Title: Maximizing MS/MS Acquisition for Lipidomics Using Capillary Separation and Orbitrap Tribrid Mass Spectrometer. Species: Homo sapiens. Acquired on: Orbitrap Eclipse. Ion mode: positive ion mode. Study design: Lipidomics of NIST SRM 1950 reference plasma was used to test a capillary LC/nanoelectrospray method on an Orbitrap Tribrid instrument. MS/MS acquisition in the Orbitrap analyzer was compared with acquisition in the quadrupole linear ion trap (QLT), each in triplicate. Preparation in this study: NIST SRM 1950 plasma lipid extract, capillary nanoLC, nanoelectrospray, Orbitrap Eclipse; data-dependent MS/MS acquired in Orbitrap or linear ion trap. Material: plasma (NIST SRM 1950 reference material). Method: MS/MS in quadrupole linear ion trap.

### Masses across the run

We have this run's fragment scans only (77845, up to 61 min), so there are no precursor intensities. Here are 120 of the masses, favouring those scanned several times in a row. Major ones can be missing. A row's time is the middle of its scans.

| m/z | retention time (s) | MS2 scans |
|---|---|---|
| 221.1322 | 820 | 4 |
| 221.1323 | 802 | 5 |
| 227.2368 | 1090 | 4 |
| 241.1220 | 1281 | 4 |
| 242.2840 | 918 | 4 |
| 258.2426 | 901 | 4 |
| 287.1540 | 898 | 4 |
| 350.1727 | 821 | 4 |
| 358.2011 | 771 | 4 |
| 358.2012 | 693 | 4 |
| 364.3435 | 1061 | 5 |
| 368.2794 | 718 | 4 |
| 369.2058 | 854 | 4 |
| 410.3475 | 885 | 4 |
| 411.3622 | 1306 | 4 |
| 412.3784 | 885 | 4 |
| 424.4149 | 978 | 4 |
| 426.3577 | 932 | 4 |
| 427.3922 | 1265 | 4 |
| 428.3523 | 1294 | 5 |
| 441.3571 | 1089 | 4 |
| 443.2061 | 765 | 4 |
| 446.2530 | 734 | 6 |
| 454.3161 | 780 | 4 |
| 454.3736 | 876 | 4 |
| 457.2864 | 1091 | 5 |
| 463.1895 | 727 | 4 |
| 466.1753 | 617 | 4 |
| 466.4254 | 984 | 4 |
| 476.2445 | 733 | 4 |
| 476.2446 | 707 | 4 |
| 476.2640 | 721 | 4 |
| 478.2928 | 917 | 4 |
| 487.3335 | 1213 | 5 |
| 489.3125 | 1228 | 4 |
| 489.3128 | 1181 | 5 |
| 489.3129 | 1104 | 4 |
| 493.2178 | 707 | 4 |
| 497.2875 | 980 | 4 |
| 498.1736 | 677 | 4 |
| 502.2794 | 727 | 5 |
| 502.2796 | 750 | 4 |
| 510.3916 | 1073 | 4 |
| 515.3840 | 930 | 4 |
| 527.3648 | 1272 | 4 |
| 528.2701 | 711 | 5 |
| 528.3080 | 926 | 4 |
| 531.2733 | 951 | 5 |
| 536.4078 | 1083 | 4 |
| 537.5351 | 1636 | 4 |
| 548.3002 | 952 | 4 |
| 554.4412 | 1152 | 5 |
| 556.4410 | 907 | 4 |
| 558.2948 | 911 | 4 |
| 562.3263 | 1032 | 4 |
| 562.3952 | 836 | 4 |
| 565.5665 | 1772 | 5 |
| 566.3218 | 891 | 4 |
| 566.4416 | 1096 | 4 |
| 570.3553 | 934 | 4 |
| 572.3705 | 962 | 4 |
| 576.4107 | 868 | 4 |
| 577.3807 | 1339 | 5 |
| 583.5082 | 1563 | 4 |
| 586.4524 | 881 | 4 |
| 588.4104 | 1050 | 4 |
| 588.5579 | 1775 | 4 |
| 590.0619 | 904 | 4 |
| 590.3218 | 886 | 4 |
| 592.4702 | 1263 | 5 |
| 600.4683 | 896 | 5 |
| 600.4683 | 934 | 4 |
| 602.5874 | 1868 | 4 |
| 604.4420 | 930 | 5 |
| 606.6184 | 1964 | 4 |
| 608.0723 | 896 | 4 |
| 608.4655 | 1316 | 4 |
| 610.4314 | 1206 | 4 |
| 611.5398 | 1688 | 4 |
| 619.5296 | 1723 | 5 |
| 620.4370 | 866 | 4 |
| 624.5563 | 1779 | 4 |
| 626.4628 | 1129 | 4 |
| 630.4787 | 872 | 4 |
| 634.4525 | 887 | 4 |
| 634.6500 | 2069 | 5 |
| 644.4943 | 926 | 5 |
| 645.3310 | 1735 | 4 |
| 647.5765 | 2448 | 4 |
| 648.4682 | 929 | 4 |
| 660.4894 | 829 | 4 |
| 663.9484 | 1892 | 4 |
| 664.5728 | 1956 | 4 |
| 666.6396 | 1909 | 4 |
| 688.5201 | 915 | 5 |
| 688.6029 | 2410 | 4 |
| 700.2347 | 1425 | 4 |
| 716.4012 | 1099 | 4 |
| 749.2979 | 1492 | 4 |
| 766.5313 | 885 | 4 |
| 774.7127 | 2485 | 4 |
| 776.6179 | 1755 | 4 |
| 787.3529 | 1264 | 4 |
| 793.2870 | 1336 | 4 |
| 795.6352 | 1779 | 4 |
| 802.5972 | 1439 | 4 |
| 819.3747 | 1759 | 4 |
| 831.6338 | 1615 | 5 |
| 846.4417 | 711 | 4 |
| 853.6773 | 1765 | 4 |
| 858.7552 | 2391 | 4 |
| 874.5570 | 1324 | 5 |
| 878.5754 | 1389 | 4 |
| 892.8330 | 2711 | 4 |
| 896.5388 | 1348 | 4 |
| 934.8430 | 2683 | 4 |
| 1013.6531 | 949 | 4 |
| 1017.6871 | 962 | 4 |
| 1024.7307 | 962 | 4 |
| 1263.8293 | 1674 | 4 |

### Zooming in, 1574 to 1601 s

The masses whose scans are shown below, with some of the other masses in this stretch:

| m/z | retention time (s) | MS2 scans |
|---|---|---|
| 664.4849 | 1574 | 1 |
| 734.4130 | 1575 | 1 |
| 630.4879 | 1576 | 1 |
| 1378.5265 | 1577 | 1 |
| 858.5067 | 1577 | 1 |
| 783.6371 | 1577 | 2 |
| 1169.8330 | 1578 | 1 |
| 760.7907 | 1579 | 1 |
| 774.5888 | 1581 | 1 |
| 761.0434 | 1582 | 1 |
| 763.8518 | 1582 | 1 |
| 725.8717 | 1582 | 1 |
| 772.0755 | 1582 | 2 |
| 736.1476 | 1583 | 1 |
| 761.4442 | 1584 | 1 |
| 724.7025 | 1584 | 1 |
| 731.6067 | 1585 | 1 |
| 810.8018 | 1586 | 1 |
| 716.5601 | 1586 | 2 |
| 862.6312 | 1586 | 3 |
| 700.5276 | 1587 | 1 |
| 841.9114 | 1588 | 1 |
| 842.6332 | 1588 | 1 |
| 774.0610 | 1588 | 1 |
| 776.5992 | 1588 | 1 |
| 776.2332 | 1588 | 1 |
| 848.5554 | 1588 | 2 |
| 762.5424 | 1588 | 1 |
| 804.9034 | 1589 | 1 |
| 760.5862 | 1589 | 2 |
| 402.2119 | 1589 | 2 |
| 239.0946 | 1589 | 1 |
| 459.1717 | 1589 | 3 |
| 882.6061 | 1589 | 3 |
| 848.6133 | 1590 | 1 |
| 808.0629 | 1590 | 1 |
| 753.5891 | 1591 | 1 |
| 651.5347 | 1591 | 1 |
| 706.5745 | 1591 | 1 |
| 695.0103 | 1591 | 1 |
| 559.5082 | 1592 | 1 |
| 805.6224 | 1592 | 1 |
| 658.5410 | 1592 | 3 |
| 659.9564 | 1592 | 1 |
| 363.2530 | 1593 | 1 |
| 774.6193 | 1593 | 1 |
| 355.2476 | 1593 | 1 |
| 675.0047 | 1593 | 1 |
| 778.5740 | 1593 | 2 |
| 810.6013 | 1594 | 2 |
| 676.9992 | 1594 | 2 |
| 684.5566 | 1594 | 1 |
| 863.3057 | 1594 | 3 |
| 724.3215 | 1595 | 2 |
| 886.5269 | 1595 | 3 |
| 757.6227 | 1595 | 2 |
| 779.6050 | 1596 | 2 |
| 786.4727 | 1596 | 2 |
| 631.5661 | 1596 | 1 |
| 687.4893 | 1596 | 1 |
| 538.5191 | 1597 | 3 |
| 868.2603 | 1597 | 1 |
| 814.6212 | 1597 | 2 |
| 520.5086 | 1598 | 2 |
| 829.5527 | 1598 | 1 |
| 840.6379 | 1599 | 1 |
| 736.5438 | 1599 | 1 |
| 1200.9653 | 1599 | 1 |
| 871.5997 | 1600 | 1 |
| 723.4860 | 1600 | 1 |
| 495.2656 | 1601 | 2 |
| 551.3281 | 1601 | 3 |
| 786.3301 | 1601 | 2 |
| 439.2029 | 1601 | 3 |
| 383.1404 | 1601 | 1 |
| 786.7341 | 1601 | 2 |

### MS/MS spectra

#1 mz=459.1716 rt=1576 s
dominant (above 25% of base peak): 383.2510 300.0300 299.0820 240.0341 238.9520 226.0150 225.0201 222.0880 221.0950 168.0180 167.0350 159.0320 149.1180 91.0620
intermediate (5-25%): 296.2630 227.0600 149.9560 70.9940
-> No confident match or formula.

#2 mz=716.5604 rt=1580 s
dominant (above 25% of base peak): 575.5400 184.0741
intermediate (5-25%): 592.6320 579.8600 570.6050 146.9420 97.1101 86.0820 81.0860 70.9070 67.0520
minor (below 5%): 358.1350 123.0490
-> Ion formula probably C40H79NO7P+.

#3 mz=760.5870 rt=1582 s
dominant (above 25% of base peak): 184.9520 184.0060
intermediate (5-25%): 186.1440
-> The ion is C42H83NO8P+. A better scan would help confirm this.

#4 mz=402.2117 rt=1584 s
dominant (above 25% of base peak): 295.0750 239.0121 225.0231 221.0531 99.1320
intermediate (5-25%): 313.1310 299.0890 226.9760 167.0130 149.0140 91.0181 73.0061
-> Likely siloxane background ion. A better scan would help confirm this.

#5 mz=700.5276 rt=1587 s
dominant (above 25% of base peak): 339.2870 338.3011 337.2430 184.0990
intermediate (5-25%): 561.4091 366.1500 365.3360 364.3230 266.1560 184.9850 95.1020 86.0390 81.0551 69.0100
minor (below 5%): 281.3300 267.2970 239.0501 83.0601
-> The ion is C39H75NO7P+. A better scan would help confirm this. Much of the strong signal is not assigned to this ion.

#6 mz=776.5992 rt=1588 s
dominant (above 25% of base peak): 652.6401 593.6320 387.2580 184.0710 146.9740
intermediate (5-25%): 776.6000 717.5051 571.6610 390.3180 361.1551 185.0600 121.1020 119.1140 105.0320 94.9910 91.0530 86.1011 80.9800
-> Ion formula probably C42H84N2O8P+. What was isolated is the M+1 isotope of that ion.

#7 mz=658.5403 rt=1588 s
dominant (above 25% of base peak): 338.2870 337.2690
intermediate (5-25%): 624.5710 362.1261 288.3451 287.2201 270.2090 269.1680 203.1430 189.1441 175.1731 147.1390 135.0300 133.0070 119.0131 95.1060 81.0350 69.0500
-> Ion formula probably C41H72NO5+. A better scan would help confirm this. Much of the strong signal is not assigned to this ion.

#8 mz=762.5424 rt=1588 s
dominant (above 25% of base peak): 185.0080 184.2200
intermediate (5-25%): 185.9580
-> Ion formula probably C44H77NO7P+. A better scan would help confirm this.

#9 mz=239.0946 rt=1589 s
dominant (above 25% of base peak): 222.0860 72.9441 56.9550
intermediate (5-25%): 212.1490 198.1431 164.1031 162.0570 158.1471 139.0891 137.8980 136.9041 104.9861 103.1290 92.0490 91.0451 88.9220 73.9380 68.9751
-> No confident match or formula.

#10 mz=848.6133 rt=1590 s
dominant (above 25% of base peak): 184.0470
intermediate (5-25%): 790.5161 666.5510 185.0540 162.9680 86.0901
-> Ion formula probably C49H87NO8P+. A better scan would help confirm this. Much of the strong signal is not assigned to this ion.

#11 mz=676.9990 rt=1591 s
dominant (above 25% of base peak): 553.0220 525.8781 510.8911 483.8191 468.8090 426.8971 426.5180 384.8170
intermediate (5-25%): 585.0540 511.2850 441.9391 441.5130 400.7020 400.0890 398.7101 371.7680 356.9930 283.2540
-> Likely inorganic or metal-containing ion.

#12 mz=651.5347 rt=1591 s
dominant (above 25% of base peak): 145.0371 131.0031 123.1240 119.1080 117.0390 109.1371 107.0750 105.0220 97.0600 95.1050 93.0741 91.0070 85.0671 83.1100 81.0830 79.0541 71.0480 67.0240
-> Ion formula probably C43H71O4+.

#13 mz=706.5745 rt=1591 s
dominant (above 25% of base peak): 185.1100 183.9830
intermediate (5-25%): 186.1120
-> The ion is C39H81NO7P+. A better scan would help confirm this. Much of the strong signal is not assigned to this ion.

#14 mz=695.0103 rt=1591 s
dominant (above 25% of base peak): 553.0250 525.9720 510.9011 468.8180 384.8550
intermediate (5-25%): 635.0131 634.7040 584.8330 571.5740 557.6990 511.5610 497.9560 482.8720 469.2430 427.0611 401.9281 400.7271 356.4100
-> Likely inorganic or metal-containing ion.

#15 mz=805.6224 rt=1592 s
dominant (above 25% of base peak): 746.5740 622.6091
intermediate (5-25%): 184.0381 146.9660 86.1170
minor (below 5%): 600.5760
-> Ion formula probably C45H87N2NaO6P+. A better scan would help confirm this.

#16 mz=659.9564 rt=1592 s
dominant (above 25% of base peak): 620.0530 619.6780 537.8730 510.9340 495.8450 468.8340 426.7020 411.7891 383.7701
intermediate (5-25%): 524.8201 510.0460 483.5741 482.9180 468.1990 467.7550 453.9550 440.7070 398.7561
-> Likely inorganic or metal-containing ion.

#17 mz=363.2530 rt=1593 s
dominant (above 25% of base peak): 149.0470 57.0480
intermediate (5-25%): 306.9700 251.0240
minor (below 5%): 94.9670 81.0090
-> Ion formula probably C22H35O4+. Much of the strong signal is not assigned to this ion.

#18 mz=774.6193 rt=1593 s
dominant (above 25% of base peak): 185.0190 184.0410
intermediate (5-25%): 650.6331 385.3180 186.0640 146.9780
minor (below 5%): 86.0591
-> Ion formula probably C43H86N2O7P+. What was isolated is the M+1 isotope of that ion.

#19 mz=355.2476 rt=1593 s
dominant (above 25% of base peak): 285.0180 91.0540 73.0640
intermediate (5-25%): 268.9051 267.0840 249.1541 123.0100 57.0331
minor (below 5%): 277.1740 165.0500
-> No annotation.

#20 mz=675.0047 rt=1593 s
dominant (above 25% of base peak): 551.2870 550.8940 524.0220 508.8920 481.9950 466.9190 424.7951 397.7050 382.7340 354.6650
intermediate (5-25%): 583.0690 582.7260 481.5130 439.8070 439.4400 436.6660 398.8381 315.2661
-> Likely inorganic or metal-containing ion.

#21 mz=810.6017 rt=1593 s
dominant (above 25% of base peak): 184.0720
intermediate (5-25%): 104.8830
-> [M+H]+ of PC 38:4, C46H84NO8P (rule-based lipid annotation). Only the total of carbons and double bonds is known.
Assigned peaks:
- m/z 184.0720 C5H15NO4P+

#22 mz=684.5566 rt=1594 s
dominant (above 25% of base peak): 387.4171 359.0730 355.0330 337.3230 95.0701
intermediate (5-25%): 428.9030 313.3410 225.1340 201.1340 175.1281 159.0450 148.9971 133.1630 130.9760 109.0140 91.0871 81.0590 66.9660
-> Ion formula probably C43H74NO5+. A better scan would help confirm this. Much of the strong signal is not assigned to this ion.

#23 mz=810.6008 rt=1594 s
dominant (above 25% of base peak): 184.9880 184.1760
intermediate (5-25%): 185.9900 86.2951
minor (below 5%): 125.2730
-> Ion formula probably C46H85NO8P+. Much of the strong signal is not assigned to this ion.

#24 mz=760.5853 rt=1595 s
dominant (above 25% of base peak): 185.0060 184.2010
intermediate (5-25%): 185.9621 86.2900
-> The ion is C42H83NO8P+. A better scan would help confirm this. Much of the strong signal is not assigned to this ion.

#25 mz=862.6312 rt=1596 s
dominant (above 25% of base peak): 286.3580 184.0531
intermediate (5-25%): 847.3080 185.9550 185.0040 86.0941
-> Ion formula probably C50H89NO8P+. A better scan would help confirm this.

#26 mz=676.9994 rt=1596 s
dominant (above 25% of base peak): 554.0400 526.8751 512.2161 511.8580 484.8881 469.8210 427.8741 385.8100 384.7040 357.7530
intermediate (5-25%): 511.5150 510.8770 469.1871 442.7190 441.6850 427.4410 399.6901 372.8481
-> Likely inorganic or metal-containing ion.

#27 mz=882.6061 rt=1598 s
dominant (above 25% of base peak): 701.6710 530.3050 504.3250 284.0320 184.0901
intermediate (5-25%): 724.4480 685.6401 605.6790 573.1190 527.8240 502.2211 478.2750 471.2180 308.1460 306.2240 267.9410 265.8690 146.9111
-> Ion formula probably C45H89NO13P+. A better scan would help confirm this.

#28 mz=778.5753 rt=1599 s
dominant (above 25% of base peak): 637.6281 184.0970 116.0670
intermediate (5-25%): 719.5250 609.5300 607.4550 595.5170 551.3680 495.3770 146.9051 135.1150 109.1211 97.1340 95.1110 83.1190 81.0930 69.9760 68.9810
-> Ion formula probably C45H81NO7P+.

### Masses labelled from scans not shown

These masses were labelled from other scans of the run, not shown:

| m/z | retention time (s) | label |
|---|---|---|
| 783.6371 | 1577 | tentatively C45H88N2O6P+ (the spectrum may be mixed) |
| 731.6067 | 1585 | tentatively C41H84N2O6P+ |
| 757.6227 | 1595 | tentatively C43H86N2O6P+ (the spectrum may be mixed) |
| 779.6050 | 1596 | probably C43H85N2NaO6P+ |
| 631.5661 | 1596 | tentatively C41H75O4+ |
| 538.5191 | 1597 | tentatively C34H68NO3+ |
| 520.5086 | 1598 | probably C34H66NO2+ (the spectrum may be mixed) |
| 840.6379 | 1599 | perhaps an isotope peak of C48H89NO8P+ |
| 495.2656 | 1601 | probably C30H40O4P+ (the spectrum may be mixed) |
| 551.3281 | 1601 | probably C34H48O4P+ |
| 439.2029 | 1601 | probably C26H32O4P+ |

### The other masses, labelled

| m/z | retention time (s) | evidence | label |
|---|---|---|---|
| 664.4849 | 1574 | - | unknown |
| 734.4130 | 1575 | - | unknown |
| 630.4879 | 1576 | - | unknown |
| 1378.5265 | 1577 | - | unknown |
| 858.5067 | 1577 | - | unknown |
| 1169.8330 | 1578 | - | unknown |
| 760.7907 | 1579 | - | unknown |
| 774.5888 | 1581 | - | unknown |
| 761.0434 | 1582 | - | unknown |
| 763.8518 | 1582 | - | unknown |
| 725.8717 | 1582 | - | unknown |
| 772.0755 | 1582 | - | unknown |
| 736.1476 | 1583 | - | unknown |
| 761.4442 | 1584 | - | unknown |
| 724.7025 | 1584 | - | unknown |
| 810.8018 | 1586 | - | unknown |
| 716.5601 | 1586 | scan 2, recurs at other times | tentatively C40H79NO7P+ (perhaps background, or a peak's tail) |
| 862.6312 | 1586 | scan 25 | tentatively C50H89NO8P+ |
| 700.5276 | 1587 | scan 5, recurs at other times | probably C39H75NO7P+ (the spectrum may be mixed) (perhaps background, or a peak's tail) |
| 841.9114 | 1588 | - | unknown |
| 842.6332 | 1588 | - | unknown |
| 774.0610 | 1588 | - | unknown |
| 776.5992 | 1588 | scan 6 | perhaps an isotope peak of C42H84N2O8P+ |
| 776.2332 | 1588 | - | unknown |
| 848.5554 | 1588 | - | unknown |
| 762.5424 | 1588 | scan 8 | tentatively C44H77NO7P+ |
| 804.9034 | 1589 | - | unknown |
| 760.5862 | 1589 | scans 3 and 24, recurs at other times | probably C42H83NO8P+ (perhaps background, or a peak's tail) |
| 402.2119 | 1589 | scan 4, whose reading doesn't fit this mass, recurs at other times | unknown (perhaps background, or a peak's tail) |
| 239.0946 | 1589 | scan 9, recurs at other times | unknown (perhaps background, or a peak's tail) |
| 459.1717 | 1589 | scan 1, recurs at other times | unknown (perhaps background, or a peak's tail) |
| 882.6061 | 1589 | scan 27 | tentatively C45H89NO13P+ |
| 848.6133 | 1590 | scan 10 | tentatively C49H87NO8P+ (the spectrum may be mixed) |
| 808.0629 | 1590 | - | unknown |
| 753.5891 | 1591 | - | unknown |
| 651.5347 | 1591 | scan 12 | tentatively C43H71O4+ |
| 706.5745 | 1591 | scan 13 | probably C39H81NO7P+ (the spectrum may be mixed) |
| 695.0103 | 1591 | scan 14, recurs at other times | probably an inorganic or metal-containing ion (perhaps background, or a peak's tail) |
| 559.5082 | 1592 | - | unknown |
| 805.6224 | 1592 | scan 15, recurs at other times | tentatively C45H87N2NaO6P+ (perhaps background, or a peak's tail) |
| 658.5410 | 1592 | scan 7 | tentatively C41H72NO5+ (the spectrum may be mixed) |
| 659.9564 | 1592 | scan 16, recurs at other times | probably an inorganic or metal-containing ion (perhaps background, or a peak's tail) |
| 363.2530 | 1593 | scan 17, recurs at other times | tentatively C22H35O4+ (the spectrum may be mixed) (perhaps background, or a peak's tail) |
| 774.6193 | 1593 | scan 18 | perhaps an isotope peak of C43H86N2O7P+ |
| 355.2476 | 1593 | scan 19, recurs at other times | unknown (perhaps background, or a peak's tail) |
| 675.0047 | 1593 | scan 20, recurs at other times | probably an inorganic or metal-containing ion (perhaps background, or a peak's tail) |
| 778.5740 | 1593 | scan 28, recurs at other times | tentatively C45H81NO7P+ (perhaps background, or a peak's tail) |
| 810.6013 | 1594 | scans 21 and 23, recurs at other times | PC 38:4, C46H84NO8P [M+H]+ (perhaps background, or a peak's tail) |
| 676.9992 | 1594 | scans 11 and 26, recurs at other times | probably an inorganic or metal-containing ion (perhaps background, or a peak's tail) |
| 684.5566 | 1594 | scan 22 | tentatively C43H74NO5+ (the spectrum may be mixed) |
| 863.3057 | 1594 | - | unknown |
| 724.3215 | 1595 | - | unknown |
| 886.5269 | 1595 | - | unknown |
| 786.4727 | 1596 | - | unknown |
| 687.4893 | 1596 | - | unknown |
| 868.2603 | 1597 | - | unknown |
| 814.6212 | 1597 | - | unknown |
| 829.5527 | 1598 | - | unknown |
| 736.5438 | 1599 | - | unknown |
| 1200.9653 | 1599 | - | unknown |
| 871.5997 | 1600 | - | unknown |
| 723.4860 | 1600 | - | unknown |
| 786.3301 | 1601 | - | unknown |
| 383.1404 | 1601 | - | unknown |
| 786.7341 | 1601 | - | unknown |